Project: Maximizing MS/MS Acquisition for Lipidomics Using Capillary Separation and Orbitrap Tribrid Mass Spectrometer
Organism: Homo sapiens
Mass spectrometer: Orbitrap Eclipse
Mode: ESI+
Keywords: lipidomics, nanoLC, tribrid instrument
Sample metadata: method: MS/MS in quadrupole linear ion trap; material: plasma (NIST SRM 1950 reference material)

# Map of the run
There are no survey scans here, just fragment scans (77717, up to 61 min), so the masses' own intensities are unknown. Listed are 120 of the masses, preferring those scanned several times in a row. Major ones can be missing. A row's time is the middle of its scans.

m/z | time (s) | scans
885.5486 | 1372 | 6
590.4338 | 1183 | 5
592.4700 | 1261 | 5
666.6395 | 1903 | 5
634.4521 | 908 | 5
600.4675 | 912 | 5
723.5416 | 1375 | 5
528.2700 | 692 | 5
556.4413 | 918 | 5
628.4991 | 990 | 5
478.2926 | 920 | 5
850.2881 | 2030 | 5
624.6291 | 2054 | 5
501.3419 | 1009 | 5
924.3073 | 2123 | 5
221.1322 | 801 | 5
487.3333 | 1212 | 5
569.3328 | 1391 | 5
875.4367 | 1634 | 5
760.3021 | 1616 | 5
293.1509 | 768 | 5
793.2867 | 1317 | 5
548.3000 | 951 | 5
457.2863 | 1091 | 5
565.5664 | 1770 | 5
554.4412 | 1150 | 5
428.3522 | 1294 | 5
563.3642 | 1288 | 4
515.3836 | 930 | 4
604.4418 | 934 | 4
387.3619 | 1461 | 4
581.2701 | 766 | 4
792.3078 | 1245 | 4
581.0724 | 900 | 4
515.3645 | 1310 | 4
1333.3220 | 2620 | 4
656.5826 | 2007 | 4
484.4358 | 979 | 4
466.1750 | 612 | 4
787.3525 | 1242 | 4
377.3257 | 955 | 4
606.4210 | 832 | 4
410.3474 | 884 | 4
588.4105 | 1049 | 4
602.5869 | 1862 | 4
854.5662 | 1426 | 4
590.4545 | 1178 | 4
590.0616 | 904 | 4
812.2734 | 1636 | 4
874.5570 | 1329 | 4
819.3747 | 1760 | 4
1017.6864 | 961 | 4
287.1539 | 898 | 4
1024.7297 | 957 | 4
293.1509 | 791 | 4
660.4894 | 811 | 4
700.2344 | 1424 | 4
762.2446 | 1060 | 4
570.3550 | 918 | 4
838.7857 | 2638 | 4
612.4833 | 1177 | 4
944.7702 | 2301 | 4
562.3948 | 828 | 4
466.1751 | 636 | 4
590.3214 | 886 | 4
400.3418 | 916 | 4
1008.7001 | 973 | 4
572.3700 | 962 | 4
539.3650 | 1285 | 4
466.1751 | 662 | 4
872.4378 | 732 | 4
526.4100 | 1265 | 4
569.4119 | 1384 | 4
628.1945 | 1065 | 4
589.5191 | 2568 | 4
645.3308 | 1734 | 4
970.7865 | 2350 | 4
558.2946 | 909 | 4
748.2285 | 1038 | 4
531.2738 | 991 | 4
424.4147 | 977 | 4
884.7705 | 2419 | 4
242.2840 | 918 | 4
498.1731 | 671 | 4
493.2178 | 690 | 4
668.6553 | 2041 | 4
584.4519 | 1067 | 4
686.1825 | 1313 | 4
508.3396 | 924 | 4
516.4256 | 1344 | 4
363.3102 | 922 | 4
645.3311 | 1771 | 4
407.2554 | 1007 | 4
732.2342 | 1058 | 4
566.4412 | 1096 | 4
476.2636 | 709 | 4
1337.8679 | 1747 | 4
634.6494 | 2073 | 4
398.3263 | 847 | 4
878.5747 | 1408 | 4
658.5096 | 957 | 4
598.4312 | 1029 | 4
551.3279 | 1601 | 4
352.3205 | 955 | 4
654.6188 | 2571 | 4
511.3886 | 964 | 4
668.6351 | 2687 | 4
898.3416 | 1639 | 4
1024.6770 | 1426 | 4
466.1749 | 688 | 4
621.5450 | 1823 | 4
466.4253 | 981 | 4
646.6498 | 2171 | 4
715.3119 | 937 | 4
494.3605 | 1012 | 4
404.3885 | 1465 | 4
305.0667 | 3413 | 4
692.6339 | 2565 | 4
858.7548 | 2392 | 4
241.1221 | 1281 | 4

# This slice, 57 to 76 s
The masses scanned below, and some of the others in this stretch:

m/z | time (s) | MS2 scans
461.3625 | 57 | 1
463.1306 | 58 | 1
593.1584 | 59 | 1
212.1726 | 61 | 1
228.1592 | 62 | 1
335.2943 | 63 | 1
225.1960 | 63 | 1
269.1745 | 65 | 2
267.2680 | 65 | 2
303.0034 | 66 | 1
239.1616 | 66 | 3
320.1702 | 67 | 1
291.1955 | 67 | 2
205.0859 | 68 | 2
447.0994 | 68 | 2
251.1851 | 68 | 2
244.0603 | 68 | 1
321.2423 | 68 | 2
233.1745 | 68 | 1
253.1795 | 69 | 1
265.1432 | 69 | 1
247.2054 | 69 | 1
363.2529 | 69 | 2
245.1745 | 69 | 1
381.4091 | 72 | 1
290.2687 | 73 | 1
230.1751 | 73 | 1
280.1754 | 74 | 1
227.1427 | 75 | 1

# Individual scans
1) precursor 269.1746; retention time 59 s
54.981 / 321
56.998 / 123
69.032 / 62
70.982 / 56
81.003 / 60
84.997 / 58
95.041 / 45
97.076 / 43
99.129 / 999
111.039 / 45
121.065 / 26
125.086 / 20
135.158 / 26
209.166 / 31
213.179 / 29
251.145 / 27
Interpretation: Composition C15H25O4+; not identified further. This scan alone may not settle the call. Much of the strong signal is not assigned to this ion.

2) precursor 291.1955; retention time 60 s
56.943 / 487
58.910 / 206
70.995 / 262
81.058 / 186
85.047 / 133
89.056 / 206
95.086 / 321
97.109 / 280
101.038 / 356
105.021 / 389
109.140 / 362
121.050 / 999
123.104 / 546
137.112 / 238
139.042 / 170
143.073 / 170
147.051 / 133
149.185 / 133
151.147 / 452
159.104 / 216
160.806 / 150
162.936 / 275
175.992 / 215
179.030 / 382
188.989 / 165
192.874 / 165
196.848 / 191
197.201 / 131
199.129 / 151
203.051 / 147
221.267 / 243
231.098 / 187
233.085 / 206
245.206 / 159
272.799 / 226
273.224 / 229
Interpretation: Best ion formula, uncertain: C18H27O3+.

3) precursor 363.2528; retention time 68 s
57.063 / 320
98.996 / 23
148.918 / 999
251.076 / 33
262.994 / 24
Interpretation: Best ion formula, uncertain: C22H35O4+. This scan alone may not settle the call. Much of the strong signal is not assigned to this ion.

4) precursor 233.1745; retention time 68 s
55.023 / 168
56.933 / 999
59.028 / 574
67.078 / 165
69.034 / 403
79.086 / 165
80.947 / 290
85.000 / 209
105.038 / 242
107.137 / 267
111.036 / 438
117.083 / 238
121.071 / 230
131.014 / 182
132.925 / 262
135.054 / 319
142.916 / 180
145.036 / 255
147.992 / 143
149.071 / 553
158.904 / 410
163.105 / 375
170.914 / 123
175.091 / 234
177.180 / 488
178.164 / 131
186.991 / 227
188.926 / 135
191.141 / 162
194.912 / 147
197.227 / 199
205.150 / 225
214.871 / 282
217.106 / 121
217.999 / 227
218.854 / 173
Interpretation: Not annotated.

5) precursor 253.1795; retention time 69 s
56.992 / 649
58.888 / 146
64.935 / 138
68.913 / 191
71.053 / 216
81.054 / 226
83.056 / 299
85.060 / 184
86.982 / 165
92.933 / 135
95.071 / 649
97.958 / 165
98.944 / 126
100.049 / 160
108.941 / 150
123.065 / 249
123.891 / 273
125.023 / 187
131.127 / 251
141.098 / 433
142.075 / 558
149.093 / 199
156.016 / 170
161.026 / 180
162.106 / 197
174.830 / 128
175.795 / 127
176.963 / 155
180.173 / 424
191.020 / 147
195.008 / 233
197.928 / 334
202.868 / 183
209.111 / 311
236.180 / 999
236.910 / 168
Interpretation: Unassigned.

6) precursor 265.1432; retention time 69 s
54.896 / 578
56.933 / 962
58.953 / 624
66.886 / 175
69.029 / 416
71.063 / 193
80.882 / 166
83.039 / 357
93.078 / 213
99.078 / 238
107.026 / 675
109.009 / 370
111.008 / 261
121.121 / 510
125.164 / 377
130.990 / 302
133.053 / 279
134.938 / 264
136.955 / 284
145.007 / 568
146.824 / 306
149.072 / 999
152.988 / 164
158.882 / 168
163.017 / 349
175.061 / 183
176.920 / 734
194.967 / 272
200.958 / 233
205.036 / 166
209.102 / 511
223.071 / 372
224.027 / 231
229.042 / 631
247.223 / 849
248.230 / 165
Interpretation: Best ion formula, uncertain: C15H21O4+. This scan alone may not settle the call. Much of the strong signal is not assigned to this ion.

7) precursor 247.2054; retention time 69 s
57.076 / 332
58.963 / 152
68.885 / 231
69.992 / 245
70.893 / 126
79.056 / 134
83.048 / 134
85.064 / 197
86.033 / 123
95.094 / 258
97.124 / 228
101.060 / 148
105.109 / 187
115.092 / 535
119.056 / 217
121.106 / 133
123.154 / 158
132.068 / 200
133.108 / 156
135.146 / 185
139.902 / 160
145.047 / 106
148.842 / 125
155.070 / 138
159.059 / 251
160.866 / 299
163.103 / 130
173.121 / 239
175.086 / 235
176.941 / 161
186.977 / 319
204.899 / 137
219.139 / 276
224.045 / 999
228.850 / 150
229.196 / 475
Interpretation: No annotation.

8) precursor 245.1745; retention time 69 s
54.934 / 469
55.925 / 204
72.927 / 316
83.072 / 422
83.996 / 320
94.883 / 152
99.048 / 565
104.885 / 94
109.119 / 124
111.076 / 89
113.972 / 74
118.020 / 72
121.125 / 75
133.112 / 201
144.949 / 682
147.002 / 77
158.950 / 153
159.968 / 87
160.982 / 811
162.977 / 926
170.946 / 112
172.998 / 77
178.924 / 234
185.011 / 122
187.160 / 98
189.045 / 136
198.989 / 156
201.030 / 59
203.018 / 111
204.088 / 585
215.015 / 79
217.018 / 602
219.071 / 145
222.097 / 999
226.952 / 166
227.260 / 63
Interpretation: Best ion formula, uncertain: C13H25O4+. This ion alone may not settle the call. Much of the strong signal is not assigned to this ion.

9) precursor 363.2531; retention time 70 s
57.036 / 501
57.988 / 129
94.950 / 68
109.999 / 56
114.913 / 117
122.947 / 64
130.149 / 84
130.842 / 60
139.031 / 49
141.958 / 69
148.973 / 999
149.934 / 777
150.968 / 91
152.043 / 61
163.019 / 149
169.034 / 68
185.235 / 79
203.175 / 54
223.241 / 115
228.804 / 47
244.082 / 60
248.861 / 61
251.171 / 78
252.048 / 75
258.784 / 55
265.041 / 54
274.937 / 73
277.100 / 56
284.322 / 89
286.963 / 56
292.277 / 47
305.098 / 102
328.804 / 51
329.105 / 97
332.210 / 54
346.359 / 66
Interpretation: Best ion formula, uncertain: C22H35O4+. Much of the strong signal is not assigned to this ion.

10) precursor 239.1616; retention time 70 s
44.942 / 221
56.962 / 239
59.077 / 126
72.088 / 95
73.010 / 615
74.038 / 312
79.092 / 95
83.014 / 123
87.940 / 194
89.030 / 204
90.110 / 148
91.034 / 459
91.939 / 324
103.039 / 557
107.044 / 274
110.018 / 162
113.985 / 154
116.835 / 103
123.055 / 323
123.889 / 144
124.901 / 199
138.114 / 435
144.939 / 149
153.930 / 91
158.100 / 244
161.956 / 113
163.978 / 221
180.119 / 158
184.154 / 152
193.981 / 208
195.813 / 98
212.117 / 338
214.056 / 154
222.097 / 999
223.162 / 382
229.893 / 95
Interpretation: Unknown.

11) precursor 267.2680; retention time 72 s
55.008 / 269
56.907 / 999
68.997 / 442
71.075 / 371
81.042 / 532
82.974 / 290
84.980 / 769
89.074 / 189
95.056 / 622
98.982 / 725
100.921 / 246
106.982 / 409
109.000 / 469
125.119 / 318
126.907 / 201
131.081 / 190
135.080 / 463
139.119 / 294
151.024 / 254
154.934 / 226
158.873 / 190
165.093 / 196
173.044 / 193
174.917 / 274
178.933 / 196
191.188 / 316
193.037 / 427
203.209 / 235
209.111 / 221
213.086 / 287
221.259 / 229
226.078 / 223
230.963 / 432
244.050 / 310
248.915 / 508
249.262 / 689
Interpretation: No annotation.

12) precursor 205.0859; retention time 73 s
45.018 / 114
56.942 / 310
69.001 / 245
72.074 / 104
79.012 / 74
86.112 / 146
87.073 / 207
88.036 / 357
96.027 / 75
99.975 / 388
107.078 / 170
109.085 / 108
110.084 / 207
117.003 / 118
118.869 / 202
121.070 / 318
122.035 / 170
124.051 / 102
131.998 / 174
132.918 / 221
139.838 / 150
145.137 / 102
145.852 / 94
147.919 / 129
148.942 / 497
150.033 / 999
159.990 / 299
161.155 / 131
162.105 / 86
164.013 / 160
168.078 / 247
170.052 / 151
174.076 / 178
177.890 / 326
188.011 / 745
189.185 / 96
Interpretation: Best ion formula, uncertain: C12H13O3+. Much of the strong signal is not assigned to this ion.

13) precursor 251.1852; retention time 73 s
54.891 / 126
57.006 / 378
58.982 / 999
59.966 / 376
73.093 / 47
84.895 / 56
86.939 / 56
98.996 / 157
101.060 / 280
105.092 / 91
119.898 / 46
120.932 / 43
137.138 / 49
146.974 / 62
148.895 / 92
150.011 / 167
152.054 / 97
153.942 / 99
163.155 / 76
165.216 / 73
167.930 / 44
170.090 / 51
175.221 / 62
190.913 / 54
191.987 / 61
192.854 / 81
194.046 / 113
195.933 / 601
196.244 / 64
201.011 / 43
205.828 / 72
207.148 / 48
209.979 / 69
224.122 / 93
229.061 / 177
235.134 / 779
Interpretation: Unassigned.

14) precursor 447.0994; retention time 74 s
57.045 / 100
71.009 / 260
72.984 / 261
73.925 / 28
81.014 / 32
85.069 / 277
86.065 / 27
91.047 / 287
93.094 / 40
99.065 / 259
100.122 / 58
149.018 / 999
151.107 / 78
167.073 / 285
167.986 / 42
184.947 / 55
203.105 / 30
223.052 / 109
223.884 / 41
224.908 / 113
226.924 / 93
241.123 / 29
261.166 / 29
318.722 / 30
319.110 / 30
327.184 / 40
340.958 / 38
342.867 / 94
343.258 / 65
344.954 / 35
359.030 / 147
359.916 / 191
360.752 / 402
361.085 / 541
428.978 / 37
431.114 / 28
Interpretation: No confident match or formula.

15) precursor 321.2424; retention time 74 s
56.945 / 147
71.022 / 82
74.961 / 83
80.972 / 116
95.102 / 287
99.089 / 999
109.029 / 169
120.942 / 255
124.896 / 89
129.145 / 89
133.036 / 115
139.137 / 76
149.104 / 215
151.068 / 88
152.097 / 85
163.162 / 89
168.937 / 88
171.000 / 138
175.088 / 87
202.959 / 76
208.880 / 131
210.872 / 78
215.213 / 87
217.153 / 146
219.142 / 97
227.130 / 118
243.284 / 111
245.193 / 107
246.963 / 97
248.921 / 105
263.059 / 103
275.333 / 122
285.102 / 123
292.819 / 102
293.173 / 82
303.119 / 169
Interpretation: Best ion formula, uncertain: C20H33O3+. Much of the strong signal is not assigned to this ion.

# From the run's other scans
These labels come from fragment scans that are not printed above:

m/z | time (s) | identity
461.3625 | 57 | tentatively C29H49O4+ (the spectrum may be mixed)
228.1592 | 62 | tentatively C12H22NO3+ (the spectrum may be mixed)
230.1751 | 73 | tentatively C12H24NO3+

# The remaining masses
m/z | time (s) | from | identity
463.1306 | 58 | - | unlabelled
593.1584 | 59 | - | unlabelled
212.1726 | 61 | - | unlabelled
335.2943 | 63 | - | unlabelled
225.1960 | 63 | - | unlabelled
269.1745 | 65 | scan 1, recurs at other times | probably C15H25O4+ (the spectrum may be mixed) (perhaps background, or a peak's tail)
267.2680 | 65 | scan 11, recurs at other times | unlabelled (perhaps background, or a peak's tail)
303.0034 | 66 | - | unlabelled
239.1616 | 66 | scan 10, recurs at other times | unlabelled (perhaps background, or a peak's tail)
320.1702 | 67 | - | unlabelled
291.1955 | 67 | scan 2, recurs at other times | tentatively C18H27O3+ (perhaps background, or a peak's tail)
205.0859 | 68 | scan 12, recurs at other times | tentatively C12H13O3+ (the spectrum may be mixed) (perhaps background, or a peak's tail)
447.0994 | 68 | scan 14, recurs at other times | unlabelled (perhaps background, or a peak's tail)
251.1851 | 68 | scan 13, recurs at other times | unlabelled (perhaps background, or a peak's tail)
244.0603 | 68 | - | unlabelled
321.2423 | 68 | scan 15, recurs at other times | tentatively C20H33O3+ (the spectrum may be mixed) (perhaps background, or a peak's tail)
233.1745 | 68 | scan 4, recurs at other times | unlabelled (perhaps background, or a peak's tail)
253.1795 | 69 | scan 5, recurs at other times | unlabelled (perhaps background, or a peak's tail)
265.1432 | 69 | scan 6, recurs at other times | tentatively C15H21O4+ (the spectrum may be mixed) (perhaps background, or a peak's tail)
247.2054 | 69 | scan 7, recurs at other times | unlabelled (perhaps background, or a peak's tail)
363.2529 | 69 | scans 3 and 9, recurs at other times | tentatively C22H35O4+ (the spectrum may be mixed) (perhaps background, or a peak's tail)
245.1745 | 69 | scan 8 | tentatively C13H25O4+ (the spectrum may be mixed)
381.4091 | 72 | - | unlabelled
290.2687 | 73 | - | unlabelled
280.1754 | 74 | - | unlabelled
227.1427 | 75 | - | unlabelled